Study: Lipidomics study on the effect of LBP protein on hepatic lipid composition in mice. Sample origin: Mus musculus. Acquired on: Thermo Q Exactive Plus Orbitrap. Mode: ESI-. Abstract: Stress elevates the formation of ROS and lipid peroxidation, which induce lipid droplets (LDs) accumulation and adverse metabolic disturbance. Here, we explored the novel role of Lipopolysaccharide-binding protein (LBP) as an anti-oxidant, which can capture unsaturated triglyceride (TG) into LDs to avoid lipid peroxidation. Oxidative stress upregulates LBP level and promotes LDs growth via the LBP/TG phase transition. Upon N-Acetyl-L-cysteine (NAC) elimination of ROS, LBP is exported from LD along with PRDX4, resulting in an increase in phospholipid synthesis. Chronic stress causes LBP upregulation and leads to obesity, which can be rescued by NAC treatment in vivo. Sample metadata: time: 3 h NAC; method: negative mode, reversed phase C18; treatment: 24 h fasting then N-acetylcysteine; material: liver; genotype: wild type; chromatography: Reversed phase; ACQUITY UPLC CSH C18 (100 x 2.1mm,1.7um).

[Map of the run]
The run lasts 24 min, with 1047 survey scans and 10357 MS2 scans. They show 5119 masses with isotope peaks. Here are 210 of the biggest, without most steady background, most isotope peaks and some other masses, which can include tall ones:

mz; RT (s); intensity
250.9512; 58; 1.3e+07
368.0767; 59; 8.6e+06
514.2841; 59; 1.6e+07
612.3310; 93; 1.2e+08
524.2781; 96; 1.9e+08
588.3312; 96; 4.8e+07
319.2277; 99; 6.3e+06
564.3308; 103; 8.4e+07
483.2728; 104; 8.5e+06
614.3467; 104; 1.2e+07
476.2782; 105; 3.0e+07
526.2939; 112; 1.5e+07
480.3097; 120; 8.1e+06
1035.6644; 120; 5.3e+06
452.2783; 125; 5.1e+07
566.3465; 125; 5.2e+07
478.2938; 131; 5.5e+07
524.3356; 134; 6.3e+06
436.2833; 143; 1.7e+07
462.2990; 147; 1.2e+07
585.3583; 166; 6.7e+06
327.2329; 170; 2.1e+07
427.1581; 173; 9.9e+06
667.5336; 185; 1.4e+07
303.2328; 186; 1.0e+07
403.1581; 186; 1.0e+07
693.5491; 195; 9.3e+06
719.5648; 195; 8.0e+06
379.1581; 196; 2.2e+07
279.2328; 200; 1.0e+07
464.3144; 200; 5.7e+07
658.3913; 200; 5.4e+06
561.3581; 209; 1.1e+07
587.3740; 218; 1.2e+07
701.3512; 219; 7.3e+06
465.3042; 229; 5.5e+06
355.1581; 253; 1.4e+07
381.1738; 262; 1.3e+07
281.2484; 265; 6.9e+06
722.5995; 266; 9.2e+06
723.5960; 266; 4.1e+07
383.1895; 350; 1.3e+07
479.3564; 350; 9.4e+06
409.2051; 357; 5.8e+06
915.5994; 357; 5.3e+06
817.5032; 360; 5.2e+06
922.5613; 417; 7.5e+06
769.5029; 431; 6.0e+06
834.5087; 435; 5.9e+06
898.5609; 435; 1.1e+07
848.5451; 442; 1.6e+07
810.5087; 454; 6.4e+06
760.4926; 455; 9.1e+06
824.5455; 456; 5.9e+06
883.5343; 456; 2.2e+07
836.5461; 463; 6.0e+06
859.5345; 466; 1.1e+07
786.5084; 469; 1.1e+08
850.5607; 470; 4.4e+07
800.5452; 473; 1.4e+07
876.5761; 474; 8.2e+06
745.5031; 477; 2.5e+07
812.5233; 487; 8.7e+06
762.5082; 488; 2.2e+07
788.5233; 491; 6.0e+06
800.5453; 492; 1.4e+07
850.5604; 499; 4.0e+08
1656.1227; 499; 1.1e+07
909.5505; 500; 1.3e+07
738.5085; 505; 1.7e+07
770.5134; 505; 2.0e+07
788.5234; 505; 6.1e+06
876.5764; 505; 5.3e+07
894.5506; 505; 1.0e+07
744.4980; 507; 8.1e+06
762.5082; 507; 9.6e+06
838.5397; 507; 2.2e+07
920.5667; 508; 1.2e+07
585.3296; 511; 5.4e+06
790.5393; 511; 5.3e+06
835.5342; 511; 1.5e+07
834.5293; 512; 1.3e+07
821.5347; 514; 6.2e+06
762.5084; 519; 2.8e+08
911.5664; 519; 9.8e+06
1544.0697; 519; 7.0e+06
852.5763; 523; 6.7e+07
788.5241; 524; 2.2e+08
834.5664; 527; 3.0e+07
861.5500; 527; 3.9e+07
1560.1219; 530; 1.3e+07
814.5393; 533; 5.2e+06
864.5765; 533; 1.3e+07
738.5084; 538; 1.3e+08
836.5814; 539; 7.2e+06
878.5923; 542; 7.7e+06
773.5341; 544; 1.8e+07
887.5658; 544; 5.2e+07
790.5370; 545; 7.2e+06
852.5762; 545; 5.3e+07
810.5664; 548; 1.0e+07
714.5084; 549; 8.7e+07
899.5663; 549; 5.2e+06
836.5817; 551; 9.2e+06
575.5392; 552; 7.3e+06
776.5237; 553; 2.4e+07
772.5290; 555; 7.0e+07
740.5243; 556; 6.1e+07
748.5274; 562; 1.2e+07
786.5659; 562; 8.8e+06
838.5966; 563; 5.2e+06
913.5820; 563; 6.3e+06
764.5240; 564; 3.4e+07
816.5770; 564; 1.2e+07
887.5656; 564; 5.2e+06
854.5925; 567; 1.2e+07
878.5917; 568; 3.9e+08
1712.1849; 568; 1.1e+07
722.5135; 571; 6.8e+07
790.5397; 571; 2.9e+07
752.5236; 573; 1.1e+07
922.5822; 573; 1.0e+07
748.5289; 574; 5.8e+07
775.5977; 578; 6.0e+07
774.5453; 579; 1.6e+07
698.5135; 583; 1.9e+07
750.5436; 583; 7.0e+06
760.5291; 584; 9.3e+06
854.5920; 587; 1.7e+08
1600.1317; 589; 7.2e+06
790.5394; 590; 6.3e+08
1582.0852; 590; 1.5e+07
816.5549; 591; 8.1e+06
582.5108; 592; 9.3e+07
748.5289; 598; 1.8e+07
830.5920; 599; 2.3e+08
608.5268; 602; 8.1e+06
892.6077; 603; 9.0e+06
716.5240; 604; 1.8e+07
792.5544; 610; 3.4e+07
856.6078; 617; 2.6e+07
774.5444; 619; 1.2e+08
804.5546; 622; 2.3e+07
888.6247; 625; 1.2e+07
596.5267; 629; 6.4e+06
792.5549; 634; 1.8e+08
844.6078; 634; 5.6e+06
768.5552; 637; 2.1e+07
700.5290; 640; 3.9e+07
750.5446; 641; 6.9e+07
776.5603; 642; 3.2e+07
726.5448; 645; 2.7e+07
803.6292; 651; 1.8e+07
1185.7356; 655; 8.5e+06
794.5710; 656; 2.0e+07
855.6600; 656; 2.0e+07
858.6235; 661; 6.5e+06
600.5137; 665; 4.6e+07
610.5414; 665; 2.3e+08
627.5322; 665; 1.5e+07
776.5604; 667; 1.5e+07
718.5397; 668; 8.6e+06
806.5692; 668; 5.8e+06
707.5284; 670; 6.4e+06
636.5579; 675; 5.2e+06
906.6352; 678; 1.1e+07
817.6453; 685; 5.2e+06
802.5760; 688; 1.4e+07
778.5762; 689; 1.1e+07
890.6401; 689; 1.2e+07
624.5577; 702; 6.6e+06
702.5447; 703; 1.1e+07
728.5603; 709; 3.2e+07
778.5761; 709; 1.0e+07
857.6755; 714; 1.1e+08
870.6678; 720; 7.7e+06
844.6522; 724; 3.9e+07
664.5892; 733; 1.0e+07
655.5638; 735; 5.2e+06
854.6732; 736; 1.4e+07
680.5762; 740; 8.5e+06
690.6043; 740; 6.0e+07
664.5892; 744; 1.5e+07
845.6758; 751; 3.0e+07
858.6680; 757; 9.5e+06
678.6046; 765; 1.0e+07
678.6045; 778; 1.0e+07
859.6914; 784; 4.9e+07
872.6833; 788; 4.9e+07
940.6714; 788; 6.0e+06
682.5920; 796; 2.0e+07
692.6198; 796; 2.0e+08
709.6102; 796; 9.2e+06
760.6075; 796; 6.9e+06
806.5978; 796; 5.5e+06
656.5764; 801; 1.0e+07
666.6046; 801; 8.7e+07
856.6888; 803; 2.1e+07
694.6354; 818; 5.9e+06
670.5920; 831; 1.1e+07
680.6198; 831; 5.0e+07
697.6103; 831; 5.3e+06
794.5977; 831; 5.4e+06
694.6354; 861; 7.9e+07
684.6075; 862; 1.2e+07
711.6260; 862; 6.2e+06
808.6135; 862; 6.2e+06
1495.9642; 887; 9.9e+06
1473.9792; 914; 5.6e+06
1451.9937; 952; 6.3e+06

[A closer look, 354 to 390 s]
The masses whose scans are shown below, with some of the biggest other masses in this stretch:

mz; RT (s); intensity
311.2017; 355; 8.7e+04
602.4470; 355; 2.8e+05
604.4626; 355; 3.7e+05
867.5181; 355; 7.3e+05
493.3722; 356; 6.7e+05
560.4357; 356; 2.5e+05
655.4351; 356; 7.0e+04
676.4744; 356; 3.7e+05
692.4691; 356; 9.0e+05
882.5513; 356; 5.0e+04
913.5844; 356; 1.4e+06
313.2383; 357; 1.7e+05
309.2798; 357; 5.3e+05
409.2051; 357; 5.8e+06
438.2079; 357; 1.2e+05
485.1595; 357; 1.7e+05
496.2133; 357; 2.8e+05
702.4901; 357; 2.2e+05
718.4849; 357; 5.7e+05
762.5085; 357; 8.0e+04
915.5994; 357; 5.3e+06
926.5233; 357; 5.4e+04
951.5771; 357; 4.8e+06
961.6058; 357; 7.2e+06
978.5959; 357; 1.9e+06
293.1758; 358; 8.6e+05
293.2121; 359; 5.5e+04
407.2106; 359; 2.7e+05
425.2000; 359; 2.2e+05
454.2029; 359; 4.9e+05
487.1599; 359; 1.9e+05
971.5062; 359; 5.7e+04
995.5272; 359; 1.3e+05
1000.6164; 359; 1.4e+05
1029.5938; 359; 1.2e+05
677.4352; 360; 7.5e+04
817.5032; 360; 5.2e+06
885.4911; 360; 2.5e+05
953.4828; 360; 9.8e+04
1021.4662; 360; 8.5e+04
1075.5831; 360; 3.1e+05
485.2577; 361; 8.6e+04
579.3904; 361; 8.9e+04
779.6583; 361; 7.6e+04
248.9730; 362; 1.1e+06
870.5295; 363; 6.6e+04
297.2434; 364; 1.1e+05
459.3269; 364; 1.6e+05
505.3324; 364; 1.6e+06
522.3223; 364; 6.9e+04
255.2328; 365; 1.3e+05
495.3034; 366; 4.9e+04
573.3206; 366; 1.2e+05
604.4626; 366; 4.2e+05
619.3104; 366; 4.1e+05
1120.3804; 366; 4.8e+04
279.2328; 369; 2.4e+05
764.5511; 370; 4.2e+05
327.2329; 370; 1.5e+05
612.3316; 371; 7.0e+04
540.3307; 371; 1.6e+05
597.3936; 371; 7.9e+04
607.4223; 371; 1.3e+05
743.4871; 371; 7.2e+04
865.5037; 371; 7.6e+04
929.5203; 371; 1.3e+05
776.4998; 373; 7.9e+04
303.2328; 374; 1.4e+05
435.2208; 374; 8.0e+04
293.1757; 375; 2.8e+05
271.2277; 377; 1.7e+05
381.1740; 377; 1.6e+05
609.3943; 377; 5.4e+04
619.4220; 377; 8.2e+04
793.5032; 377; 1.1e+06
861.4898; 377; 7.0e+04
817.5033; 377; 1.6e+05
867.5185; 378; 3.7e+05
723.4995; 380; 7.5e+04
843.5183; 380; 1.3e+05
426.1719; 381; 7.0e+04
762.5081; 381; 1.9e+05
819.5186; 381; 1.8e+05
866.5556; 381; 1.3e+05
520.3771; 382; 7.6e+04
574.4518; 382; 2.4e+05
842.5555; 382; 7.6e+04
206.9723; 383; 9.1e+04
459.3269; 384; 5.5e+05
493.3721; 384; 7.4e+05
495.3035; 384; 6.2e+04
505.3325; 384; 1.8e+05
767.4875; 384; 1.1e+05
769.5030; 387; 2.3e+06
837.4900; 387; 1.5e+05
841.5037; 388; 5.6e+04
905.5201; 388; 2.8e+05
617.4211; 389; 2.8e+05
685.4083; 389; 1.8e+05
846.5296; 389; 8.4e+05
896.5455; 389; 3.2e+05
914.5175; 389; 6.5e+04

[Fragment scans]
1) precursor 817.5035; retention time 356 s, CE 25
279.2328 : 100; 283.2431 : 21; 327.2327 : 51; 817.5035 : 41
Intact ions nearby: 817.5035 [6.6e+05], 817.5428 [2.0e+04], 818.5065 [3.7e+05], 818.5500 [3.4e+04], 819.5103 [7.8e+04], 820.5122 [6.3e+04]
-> [M-H]- of PG 18:2_22:6, C46H75O10P (rule-based lipid annotation).
Peak formulas, by exact mass:
- 279.2328: C18H31O2-
- 283.2431: C21H31-
- 327.2327: C22H31O2-
- 817.5035: C46H74O10P- (precursor)

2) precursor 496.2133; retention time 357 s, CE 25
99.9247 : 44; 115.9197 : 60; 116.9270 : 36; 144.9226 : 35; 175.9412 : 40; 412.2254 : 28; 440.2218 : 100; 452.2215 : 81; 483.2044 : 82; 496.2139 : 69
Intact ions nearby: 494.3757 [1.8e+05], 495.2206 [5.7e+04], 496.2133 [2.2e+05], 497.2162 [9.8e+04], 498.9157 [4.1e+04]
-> Tentative formulas, best first: C31H30NO5- 0.52. If right, neutral C31H31NO5, [M-H]-. If C31H30NO5-: fragment formulas: 452.2215 C30H30NO3-, 440.2218 C29H30NO3-.

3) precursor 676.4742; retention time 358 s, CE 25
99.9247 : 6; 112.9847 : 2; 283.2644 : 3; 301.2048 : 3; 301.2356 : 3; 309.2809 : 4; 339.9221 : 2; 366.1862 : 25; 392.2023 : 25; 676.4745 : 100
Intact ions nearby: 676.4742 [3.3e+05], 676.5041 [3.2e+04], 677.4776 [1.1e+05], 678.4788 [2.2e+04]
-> Tentative formulas, best first: C46H62NO3- 0.66. If C46H62NO3-: fragments: 392.2023 C28H26NO-, 366.1862 C26H24NO-, 283.2644 C18H35O2-.

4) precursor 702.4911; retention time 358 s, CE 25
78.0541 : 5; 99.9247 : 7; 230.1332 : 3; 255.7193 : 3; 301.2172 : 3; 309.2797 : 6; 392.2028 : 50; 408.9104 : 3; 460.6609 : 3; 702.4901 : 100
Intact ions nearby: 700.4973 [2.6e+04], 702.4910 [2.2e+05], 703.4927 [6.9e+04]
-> Tentative formulas, best first: C48H64NO3- 0.23.

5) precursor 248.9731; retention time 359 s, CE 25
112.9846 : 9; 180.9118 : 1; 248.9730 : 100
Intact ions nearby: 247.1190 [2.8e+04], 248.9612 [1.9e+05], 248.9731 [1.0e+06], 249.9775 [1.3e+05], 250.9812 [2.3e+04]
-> Likely inorganic or metal-containing ion. This scan alone may not settle the call.

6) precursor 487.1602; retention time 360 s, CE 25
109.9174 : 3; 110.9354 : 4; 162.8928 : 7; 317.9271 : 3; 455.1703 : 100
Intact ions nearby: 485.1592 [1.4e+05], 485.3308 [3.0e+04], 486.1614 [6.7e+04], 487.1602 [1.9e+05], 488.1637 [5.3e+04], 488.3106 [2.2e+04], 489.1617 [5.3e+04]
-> Tentative formulas, best first: C25H27O10- 0.09.

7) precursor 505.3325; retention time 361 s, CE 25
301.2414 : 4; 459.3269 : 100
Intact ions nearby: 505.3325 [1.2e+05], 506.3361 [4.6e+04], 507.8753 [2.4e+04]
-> Best ion formula, uncertain: C33H45O4-.
Peak formulas, by exact mass:
- 459.3269: C32H43O2- (CH2O2 lost)

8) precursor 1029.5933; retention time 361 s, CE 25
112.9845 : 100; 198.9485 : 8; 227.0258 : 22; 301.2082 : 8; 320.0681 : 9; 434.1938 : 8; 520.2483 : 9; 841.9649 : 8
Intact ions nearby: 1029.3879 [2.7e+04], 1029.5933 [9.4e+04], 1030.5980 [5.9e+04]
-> [M+CF3COO]- of C56H84O10; best candidate, uncertain: CC(C)(C)c1cc(CCC(=O)OCC(CO)(COC(=O)CCc2cc(C(C)(C)C)c(O)c(C(C)(C)C)c2)COC(=O)CCc2cc(C(C)(C)C)c(O)c(C(C)(C)C)c2)cc(C(C)(C)C)c1O. Another ion of the same compound would help confirm this.
Peak formulas, by exact mass:
- 112.9845: C2F3O2-

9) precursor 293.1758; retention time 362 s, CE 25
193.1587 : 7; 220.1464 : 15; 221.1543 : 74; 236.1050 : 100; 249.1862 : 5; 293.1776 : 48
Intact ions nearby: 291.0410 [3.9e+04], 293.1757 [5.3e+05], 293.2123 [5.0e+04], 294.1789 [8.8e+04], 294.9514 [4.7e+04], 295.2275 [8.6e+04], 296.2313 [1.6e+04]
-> Composition C17H25O4-; not identified further.
Peak formulas, by exact mass:
- 193.1587: C13H21O- (C4H4O3 lost)
- 220.1464: C14H20O2-•
- 221.1543: C14H21O2- (C3H4O2 lost)
- 236.1050: C13H16O4-•
- 249.1862: C16H25O2- (CO2 lost)
- 293.1776: C17H25O4- (precursor)

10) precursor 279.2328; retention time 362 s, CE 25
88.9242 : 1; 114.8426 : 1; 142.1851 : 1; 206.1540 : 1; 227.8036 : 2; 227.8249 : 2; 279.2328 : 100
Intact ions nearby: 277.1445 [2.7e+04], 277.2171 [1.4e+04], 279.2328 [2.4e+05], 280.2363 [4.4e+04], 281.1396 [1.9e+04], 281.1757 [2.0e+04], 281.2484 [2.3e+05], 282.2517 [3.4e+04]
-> Best ion formula, uncertain: C18H31O2-. This scan alone may not settle the call.

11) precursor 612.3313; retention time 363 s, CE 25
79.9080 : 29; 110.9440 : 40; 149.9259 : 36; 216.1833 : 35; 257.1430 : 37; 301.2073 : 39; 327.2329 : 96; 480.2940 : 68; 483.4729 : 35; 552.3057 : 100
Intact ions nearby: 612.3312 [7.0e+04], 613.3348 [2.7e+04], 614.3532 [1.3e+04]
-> lysophosphatidylcholine; LPC 22:6; C30H50NO7P; [M+HCOO]-.
Peak formulas, by exact mass:
- 327.2329: C22H31O2-

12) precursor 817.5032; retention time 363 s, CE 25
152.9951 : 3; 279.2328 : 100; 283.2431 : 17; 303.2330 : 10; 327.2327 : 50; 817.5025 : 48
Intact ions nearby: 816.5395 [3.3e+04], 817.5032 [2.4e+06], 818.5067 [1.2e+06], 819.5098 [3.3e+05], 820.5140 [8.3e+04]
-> PG 18:2_22:6, C46H75O10P, [M-H]-; phosphatidylglycerol (or its isomer BMP) by its class-specific fragments.
Peak formulas, by exact mass:
- 279.2328: C18H31O2-
- 283.2431: C21H31-
- 303.2330: C20H31O2-
- 327.2327: C22H31O2-
- 817.5025: C46H74O10P- (precursor)

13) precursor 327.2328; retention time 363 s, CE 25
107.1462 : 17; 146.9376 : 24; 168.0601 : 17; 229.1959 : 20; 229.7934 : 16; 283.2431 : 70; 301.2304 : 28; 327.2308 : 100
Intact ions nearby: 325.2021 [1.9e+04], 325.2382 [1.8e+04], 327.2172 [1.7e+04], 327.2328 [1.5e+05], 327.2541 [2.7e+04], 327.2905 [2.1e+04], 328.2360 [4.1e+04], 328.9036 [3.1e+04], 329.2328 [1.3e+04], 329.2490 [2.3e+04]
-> Composition C22H31O2-; not identified further. This scan alone may not settle the call.

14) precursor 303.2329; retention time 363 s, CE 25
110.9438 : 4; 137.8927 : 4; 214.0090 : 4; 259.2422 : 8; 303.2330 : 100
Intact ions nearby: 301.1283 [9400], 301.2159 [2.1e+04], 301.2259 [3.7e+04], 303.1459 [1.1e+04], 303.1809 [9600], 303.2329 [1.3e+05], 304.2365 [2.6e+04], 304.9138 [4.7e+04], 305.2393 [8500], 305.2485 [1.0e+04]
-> Best ion formula, uncertain: C20H31O2-. Possibly formed in the source.

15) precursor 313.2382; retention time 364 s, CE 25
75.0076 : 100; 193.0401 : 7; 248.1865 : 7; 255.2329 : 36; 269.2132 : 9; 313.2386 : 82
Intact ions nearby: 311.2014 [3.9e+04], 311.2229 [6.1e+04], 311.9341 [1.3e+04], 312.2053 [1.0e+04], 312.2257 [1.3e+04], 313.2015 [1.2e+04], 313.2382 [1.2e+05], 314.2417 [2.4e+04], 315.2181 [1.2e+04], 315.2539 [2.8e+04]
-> C18H33O4-; most likely C18H34O4 as [M-H]-. No structure assigned.

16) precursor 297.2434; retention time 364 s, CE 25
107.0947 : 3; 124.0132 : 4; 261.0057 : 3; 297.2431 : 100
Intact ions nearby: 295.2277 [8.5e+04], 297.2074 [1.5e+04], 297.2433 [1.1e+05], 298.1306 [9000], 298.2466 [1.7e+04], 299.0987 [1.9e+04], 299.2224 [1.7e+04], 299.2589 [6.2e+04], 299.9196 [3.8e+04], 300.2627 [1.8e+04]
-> Best ion formula, uncertain: C18H33O3-. This scan alone may not settle the call.

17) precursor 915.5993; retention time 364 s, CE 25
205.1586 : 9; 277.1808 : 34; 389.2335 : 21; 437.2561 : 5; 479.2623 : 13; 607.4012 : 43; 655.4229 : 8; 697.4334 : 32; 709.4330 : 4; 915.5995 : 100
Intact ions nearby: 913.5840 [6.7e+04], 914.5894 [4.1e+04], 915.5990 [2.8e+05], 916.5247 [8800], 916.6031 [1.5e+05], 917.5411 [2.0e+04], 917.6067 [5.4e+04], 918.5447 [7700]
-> Comes out with scan 8, and together they fit one molecule, C56H84O10, as [M+CF3COO]- there and [M-H]- here. Tentatively CC(C)(C)c1cc(CCC(=O)OCC(CO)(COC(=O)CCc2cc(C(C)(C)C)c(O)c(C(C)(C)C)c2)COC(=O)CCc2cc(C(C)(C)C)c(O)c(C(C)(C)C)c2)cc(C(C)(C)C)c1O or a related isomer (C56H84O10, [M-H]-). Likely class: Benzene and substituted derivatives.
Structure candidates for C56H84O10 [M-H]-, most likely first:
- CC(C)(C)c1cc(CCC(=O)OCC(CO)(COC(=O)CCc2cc(C(C)(C)C)c(O)c(C(C)(C)C)c2)COC(=O)CCc2cc(C(C)(C)C)c(O)c(C(C)(C)C)c2)cc(C(C)(C)C)c1O: 0.43
- not listed: 0.57
Peak formulas, by exact mass:
- 205.1586: C14H21O-
- 277.1808: C17H25O3-
- 389.2335: C23H33O5-
- 607.4012: C38H55O6-
- 655.4229: C39H59O8-
- 697.4334: C41H61O9-
- 709.4330: C42H61O9-
- 915.5995: C56H83O10- (precursor)

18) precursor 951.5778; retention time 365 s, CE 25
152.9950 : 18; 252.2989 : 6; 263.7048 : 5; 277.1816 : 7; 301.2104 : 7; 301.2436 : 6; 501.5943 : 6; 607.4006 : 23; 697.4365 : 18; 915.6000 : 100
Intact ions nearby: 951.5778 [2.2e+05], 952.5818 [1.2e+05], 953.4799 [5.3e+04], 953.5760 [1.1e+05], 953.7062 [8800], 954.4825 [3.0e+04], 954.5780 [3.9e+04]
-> Elutes with scan 8, and the two masses fit one molecule, C56H84O10, as [M+CF3COO]- there and [M+Cl]- here. That would make the ion C56H84ClO10-.
Structure candidates for C56H84O10 [M+Cl]-, most likely first:
- CC(C)(C)c1cc(CCC(=O)OCC(CO)(COC(=O)CCc2cc(C(C)(C)C)c(O)c(C(C)(C)C)c2)COC(=O)CCc2cc(C(C)(C)C)c(O)c(C(C)(C)C)c2)cc(C(C)(C)C)c1O: 0.36
- not listed: 0.64
Peak formulas, by exact mass:
- 152.9950: C4H6ClO4-
- 277.1816: C17H25O3-
- 607.4006: C38H55O6-
- 915.6000: C56H83O10- (HCl lost)

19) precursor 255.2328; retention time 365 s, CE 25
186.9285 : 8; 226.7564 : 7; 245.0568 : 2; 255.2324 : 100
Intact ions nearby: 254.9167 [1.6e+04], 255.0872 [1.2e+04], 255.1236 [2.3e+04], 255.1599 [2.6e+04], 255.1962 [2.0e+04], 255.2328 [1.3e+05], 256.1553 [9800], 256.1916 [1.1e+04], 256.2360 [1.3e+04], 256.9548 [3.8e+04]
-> Likely inorganic or metal-containing ion. This scan alone may not settle the call.

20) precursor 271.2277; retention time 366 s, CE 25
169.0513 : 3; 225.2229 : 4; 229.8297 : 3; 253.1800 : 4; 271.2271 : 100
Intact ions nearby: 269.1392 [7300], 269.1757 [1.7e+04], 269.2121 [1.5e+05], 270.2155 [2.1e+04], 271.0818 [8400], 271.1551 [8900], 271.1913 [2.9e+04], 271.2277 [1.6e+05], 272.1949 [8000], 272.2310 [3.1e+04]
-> Best ion formula, uncertain: C16H31O3-.

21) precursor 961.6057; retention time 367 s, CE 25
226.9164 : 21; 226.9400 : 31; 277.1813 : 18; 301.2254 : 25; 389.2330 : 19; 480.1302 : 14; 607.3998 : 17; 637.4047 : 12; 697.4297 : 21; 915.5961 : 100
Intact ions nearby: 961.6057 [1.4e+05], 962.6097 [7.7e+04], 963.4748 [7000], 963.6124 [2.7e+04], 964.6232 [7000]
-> Elutes with scan 8, and together they fit one molecule, C56H84O10, as [M+CF3COO]- there and [M+HCOO]- here. So this ion is probably C57H85O12-.
Peak formulas, by exact mass:
- 277.1813: C17H25O3-
- 389.2330: C23H33O5-
- 607.3998: C38H55O6-
- 697.4297: C41H61O9-
- 915.5961: C56H83O10- (CH2O2 lost)

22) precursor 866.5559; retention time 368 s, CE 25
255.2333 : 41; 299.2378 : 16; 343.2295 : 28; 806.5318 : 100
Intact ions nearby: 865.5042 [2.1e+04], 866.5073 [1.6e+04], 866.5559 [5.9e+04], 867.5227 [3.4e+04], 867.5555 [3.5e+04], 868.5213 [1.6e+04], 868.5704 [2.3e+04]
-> Lipid PC 38:6;O (C46H80NO9P, [M+HCOO]-); chains and positions are not fixed.
Peak formulas, by exact mass:
- 255.2333: C16H31O2-
- 299.2378: C21H31O-
- 343.2295: C25H29N-•
- 806.5318: C45H77NO9P- (C2H4O2 lost)

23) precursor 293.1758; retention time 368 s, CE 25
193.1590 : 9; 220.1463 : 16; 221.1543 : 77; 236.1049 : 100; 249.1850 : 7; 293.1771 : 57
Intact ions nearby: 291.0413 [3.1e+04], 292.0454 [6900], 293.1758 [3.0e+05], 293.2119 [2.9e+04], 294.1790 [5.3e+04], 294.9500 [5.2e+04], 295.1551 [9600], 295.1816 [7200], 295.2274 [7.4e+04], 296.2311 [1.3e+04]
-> C17H25O4-; most likely C17H26O4 as [M-H]-. No structure assigned.
Structure candidates for C17H26O4 [M-H]-, most likely first:
- CC(C)(C)C1=CC(O)(CCC(=O)O)C=C(C(C)(C)C)C1=O: 0.37
- CCOC(=O)C1=CC(O)(C(C)(C)C)C(=O)C(C(C)(C)C)=C1: 0.04
- (3,5-ditert-butyl-4-hydroxyphenyl) 3-hydroxypropanoate, CC(C)(C)c1cc(OC(=O)CCO)cc(C(C)(C)C)c1O: 0.04
- not listed: 0.55
Peak formulas, by exact mass:
- 193.1590: C13H21O- (C4H4O3 lost)
- 220.1463: C14H20O2-•
- 221.1543: C14H21O2- (C3H4O2 lost)
- 236.1049: C13H16O4-•
- 249.1850: C16H25O2- (CO2 lost)
- 293.1771: C17H25O4- (precursor)

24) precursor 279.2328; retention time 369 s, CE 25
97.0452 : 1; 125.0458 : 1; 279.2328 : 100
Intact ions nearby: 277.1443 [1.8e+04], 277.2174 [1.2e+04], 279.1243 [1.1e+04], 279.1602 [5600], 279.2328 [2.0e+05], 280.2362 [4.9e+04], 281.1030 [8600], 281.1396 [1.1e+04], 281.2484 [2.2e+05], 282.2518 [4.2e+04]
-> Best ion formula, uncertain: C18H31O2-. This scan alone may not settle the call.

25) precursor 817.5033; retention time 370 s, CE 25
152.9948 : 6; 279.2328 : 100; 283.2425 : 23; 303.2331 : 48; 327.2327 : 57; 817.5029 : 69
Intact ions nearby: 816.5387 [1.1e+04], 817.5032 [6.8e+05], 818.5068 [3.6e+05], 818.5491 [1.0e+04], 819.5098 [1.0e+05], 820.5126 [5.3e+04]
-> [M-H]- of PG 40:8, C46H75O10P (rule-based lipid annotation).
Peak formulas, by exact mass:
- 152.9948: C3H6O5P-
- 279.2328: C18H31O2-
- 283.2425: C21H31-
- 303.2331: C20H31O2-
- 327.2327: C22H31O2-
- 817.5029: C46H74O10P- (precursor)

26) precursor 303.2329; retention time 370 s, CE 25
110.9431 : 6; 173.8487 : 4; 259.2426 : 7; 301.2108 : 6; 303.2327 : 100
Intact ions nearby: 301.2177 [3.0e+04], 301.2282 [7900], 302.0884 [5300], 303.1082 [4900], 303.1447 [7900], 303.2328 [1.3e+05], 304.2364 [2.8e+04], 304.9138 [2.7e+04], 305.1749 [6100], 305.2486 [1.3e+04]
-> Best ion formula, uncertain: C20H31O2-. Possibly formed in the source.

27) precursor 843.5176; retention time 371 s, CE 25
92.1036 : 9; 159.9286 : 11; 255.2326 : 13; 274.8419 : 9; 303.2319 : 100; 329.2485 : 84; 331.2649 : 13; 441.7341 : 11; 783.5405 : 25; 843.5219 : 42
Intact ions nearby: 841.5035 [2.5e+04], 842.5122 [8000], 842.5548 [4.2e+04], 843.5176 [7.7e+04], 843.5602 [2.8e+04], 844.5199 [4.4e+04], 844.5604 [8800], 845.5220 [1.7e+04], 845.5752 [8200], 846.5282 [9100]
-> Composition C48H76O10P-; not identified further.
Peak formulas, by exact mass:
- 255.2326: C16H31O2-
- 303.2319: C20H31O2-
- 329.2485: C22H33O2-
- 331.2649: C22H35O2-
- 843.5219: C48H76O10P- (precursor)

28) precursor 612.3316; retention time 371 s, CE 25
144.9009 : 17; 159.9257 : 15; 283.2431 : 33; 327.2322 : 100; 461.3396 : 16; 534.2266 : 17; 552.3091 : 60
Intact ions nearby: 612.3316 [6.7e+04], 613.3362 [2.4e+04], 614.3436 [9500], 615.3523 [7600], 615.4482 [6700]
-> Fragments are those of a lysophosphatidylcholine. Mass fits LPC 22:6, C30H50NO7P, as [M+HCOO]-.
Peak formulas, by exact mass:
- 283.2431: C21H31-
- 327.2322: C22H31O2-
- 552.3091: C29H47NO7P- (C2H4O2 lost)

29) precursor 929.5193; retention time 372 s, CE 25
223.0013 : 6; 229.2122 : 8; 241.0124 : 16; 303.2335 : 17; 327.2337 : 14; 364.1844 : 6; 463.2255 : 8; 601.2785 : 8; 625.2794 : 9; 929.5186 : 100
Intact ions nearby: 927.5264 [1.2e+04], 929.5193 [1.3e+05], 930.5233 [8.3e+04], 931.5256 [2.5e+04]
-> [M-H]- of PI 20:4_22:6, C51H79O13P (rule-based lipid annotation).
Peak formulas, by exact mass:
- 223.0013: C6H8O7P-
- 241.0124: C6H10O8P-
- 303.2335: C20H31O2-
- 463.2255: C25H36O6P-
- 601.2785: C29H46O11P-
- 625.2794: C31H46O11P-
- 929.5186: C51H78O13P- (precursor)

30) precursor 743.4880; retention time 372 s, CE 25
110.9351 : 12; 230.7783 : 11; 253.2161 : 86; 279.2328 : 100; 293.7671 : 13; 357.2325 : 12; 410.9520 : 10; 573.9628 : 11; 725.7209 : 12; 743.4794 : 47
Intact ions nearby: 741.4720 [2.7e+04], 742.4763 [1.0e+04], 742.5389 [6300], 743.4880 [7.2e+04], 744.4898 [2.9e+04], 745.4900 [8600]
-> C40H72O10P-; most likely C40H73O10P as [M-H]-. No structure assigned.
Peak formulas, by exact mass:
- 253.2161: C16H29O2-
- 279.2328: C18H31O2-
- 743.4794: C40H72O10P- (precursor)

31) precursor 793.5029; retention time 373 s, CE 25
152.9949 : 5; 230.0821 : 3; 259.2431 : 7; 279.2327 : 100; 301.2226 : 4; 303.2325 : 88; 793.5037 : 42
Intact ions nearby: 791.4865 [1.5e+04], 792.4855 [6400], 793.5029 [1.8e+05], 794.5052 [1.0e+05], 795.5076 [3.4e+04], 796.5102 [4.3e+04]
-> phosphatidylglycerol (or its isomer BMP); PG 18:2_20:4; C44H75O10P; [M-H]-.
Peak formulas, by exact mass:
- 152.9949: C3H6O5P-
- 259.2431: C19H31-
- 279.2327: C18H31O2-
- 303.2325: C20H31O2-
- 793.5037: C44H74O10P- (precursor)

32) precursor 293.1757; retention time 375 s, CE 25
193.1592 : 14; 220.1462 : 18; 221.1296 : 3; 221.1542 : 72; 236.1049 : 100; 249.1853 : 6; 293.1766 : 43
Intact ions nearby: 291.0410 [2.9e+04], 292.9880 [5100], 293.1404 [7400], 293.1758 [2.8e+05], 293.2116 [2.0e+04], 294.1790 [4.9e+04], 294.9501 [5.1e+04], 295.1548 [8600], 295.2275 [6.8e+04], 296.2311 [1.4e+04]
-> Composition C17H25O4-; not identified further.
Peak formulas, by exact mass:
- 193.1592: C13H21O- (C4H4O3 lost)
- 220.1462: C14H20O2-•
- 221.1542: C14H21O2- (C3H4O2 lost)
- 236.1049: C13H16O4-•
- 249.1853: C16H25O2- (CO2 lost)
- 293.1766: C17H25O4- (precursor)

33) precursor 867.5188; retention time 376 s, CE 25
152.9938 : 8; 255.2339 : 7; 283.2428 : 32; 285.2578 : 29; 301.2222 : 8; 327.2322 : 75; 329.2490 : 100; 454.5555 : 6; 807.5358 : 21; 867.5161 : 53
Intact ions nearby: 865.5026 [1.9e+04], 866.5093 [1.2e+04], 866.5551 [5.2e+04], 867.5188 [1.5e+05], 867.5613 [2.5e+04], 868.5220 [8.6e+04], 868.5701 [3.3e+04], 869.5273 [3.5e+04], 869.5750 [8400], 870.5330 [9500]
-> C50H76O10P-; most likely C50H77O10P as [M-H]-. No structure assigned.
Peak formulas, by exact mass:
- 283.2428: C21H31-
- 285.2578: C21H33-
- 327.2322: C22H31O2-
- 329.2490: C22H33O2-
- 867.5161: C50H76O10P- (precursor)

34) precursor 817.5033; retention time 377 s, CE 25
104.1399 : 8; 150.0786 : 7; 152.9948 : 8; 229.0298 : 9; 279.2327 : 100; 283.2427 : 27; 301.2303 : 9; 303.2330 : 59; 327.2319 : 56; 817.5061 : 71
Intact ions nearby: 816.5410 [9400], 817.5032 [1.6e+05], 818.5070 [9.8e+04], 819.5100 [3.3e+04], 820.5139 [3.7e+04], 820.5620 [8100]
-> Level 3: PG 40:8 | C46H75O10P | [M-H]-.
Peak formulas, by exact mass:
- 152.9948: C3H6O5P-
- 279.2327: C18H31O2-
- 283.2427: C21H31-
- 303.2330: C20H31O2-
- 327.2319: C22H31O2-
- 817.5061: C46H74O10P- (precursor)

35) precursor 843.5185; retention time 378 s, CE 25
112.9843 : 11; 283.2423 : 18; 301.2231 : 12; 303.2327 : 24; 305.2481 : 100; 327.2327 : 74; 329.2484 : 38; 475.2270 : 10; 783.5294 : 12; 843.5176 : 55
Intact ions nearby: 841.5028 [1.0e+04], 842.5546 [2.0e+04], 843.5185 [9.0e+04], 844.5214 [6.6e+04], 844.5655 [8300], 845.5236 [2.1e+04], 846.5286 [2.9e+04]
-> Composition C48H76O10P-; not identified further. Likely class: Glycerophospholipids.
Peak formulas, by exact mass:
- 283.2423: C21H31-
- 303.2327: C20H31O2-
- 305.2481: C20H33O2-
- 327.2327: C22H31O2-
- 329.2484: C22H33O2-
- 843.5176: C48H76O10P- (precursor)

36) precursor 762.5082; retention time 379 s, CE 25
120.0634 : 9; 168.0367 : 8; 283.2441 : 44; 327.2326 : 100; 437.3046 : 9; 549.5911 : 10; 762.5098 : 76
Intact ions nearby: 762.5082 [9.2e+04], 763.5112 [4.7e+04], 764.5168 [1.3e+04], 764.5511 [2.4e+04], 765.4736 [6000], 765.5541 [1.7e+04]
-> Tentatively the lipid PE 38:6 (C43H74NO8P, [M-H]-).
Peak formulas, by exact mass:
- 327.2326: C22H31O2-
- 762.5098: C43H73NO8P- (precursor)

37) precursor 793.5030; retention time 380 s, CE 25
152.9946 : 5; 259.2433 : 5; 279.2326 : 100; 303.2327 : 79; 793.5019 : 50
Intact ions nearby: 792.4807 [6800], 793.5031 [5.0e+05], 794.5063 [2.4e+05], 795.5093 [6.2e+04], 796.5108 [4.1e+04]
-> The fragments point to phosphatidylglycerol (or its isomer BMP): PG 18:2_20:4, C44H75O10P, [M-H]-. Double-bond positions are not determined.
Peak formulas, by exact mass:
- 259.2433: C19H31-
- 279.2326: C18H31O2-
- 303.2327: C20H31O2-
- 793.5019: C44H74O10P- (precursor)

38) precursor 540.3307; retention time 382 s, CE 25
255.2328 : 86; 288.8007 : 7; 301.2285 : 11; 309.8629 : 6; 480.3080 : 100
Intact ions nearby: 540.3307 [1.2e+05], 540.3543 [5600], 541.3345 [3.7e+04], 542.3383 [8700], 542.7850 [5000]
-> Level 3: LPC 16:0 | C24H50NO7P | [M+HCOO]-.
Peak formulas, by exact mass:
- 255.2328: C16H31O2-
- 480.3080: C23H47NO7P- (C2H4O2 lost)

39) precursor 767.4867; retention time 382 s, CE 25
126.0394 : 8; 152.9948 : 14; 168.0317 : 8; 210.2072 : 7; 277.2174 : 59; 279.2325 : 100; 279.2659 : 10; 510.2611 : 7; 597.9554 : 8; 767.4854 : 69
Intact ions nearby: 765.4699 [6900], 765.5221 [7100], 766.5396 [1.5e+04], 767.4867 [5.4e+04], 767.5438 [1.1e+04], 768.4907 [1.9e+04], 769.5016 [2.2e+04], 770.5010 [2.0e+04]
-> PG 18:2_18:3, C42H73O10P, [M-H]-; phosphatidylglycerol (or its isomer BMP) by its class-specific fragments.
Peak formulas, by exact mass:
- 152.9948: C3H6O5P-
- 277.2174: C18H29O2-
- 279.2325: C18H31O2-
- 767.4854: C42H72O10P- (precursor)

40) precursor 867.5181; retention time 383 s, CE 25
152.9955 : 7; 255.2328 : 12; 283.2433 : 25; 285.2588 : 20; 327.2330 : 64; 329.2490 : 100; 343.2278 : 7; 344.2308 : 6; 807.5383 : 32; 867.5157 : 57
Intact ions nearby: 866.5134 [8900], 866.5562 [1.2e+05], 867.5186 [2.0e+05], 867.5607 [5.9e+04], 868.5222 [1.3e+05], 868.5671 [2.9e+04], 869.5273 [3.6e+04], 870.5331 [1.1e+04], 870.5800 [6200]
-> PG 22:5_22:6, C50H77O10P, [M-H]-; phosphatidylglycerol (or its isomer BMP) by its class-specific fragments.
Peak formulas, by exact mass:
- 152.9955: C3H6O5P-
- 255.2328: C16H31O2-
- 283.2433: C21H31-
- 285.2588: C21H33-
- 327.2330: C22H31O2-
- 329.2490: C22H33O2-
- 343.2278: C22H31O3-
- 867.5157: C50H76O10P- (precursor)

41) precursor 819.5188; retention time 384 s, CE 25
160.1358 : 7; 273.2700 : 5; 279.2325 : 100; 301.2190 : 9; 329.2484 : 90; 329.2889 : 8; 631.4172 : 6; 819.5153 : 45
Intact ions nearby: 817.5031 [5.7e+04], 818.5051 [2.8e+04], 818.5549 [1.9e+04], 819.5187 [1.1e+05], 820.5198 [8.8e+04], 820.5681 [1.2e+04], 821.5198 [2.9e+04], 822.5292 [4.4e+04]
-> Best ion formula, uncertain: C46H76O10P-.
Peak formulas, by exact mass:
- 279.2325: C18H31O2-
- 329.2484: C22H33O2-
- 819.5153: C46H76O10P- (precursor)

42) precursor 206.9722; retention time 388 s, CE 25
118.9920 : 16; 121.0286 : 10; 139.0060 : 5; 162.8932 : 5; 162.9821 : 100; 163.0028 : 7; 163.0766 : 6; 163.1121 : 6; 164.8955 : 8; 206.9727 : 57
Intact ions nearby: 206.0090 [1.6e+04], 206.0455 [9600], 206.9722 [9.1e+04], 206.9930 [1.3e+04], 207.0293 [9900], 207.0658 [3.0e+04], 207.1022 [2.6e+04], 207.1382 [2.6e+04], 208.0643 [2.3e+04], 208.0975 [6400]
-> Likely inorganic or metal-containing ion. This scan alone may not settle the call. The spectrum may be mixed.

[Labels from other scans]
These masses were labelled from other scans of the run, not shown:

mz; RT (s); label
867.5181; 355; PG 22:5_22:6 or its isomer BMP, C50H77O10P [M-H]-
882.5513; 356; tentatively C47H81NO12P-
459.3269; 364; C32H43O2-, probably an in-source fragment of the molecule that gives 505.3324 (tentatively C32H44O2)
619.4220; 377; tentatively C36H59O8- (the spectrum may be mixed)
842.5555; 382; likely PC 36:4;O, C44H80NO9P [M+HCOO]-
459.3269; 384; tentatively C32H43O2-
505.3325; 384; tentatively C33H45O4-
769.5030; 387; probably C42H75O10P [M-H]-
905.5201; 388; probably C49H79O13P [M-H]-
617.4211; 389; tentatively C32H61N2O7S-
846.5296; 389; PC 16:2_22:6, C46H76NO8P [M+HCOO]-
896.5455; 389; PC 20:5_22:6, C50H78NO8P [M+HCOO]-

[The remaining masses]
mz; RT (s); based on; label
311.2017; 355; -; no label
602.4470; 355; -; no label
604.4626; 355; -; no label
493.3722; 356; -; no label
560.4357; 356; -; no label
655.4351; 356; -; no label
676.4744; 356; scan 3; no label
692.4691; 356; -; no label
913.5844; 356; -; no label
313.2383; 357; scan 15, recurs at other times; probably C18H34O4 [M-H]- (perhaps background, or a peak's tail)
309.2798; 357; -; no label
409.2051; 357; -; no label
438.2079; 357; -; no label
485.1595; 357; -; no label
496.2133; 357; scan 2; no label
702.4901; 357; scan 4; no label
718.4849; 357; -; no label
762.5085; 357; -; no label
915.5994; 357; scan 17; tentatively CC(C)(C)c1cc(CCC(=O)OCC(CO)(COC(=O)CCc2cc(C(C)(C)C)c(O)c(C(C)(C)C)c2)COC(=O)CCc2cc(C(C)(C)C)c(O)c(C(C)(C)C)c2)cc(C(C)(C)C)c1O or an isomer, C56H84O10 [M-H]-, usually a lab contaminant
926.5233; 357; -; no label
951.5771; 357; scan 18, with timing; probably [M+Cl]- of the molecule that gives 915.5994 (C56H84O10), usually a lab contaminant
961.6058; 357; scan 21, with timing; probably [M+HCOO]- of the molecule that gives 915.5994 (C56H84O10), usually a lab contaminant
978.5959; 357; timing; probably [M+NO3]- of the molecule that gives 915.5994 (C56H84O10), usually a lab contaminant
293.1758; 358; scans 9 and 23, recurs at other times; probably C17H26O4 [M-H]- (perhaps background, or a peak's tail)
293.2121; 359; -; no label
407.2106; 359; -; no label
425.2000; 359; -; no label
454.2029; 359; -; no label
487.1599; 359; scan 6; no label
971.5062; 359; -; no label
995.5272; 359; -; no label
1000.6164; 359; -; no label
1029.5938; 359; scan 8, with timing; probably [M+CF3COO]- of the molecule that gives 915.5994 (C56H84O10), usually a lab contaminant
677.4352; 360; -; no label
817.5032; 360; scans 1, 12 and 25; PG 18:2_22:6 or its isomer BMP, C46H75O10P [M-H]-
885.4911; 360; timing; probably [M-H+HCOONa]- of the molecule that gives 817.5032 (PG 18:2_22:6 or its isomer BMP)
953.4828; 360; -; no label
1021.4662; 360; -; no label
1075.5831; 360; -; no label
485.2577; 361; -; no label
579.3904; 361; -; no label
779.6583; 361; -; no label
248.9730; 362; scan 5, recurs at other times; probably an inorganic or metal-containing ion (perhaps background, or a peak's tail)
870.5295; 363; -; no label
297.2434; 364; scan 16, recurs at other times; tentatively C18H33O3- (perhaps background, or a peak's tail)
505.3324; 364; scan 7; tentatively C33H45O4-, which with 522.3223, 573.3206 and 459.3269 fits [M+HCOO]- of C32H44O2
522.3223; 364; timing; probably [M+NO3]- of the molecule that gives 505.3324 (tentatively C32H44O2)
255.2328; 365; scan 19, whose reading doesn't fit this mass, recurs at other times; no label (perhaps background, or a peak's tail)
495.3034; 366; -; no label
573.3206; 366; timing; probably [M+HCOO+HCOONa]- of the molecule that gives 505.3324 (tentatively C32H44O2)
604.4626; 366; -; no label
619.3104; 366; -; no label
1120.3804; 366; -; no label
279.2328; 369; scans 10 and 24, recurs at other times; tentatively C18H31O2- (perhaps background, or a peak's tail)
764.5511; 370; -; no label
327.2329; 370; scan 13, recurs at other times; probably C22H31O2- (perhaps background, or a peak's tail)
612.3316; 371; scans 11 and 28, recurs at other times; LPC 22:6, C30H50NO7P [M+HCOO]- (perhaps background, or a peak's tail)
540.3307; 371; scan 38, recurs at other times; LPC 16:0, C24H50NO7P [M+HCOO]- (perhaps background, or a peak's tail)
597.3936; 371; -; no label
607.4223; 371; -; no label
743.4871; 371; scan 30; probably C40H73O10P [M-H]-
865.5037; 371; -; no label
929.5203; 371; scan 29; PI 20:4_22:6, C51H79O13P [M-H]-
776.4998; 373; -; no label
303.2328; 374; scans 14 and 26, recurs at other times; tentatively C20H31O2- (perhaps background, or a peak's tail)
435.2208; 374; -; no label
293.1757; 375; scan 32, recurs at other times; C17H25O4- (perhaps background, or a peak's tail)
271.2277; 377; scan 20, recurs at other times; tentatively C16H31O3- (perhaps background, or a peak's tail)
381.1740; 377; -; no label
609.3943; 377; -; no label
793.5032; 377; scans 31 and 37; PG 18:2_20:4 or its isomer BMP, C44H75O10P [M-H]-
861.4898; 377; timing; probably [M-H+HCOONa]- of the molecule that gives 793.5032 (PG 18:2_20:4 or its isomer BMP)
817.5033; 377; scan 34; PG 40:8 or its isomer BMP, C46H75O10P [M-H]-
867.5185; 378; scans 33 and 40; PG 22:5_22:6 or its isomer BMP, C50H77O10P [M-H]-
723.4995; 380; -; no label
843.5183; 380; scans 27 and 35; C48H76O10P-
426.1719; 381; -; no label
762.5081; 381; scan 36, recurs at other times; tentatively PE 38:6, C43H74NO8P [M-H]- (perhaps background, or a peak's tail)
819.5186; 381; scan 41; tentatively C46H76O10P-
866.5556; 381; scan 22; PC 38:6;O, C46H80NO9P [M+HCOO]-
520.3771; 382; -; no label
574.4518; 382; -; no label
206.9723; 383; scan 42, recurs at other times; probably an inorganic or metal-containing ion (perhaps background, or a peak's tail)
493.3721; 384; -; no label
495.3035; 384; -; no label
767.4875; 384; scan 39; PG 18:2_18:3 or its isomer BMP, C42H73O10P [M-H]-
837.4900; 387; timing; probably [M-H+HCOONa]- of the molecule that gives 769.5030 (C42H75O10P)
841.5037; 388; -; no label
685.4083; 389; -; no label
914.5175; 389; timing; probably [M+HCOO+HCOONa]- of the molecule that gives 846.5296 (PC 16:2_22:6)

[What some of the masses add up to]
- At 357 s, 5 masses probably come from one molecule, tentatively CC(C)(C)c1cc(CCC(=O)OCC(CO)(COC(=O)CCc2cc(C(C)(C)C)c(O)c(C(C)(C)C)c2)COC(=O)CCc2cc(C(C)(C)C)c(O)c(C(C)(C)C)c2)cc(C(C)(C)C)c1O or an isomer (C56H84O10), usually a lab contaminant: 915.5994 [M-H]-, 961.6058 [M+HCOO]-, 951.5771 [M+Cl]-, 978.5959 [M+NO3]- and 1029.5938 [M+CF3COO]-.
- At 360 s, 2 masses probably come from one molecule, PG 18:2_22:6 or its isomer BMP (C46H75O10P): 817.5032 [M-H]- and 885.4911 [M-H+HCOONa]-.
- At 364 s, 4 masses probably come from one molecule, C32H44O2: 505.3324 [M+HCOO]-, 522.3223 [M+NO3]-, 573.3206 [M+HCOO+HCOONa]- and 459.3269 fragment.
- At 377 s, 2 masses probably come from one molecule, PG 18:2_20:4 or its isomer BMP (C44H75O10P): 793.5032 [M-H]- and 861.4898 [M-H+HCOONa]-.
- At 387 s, 2 masses probably come from one molecule, C42H75O10P: 769.5030 [M-H]- and 837.4900 [M-H+HCOONa]-.
- At 389 s, 2 masses probably come from one molecule, PC 16:2_22:6 (C46H76NO8P): 846.5296 [M+HCOO]- and 914.5175 [M+HCOO+HCOONa]-.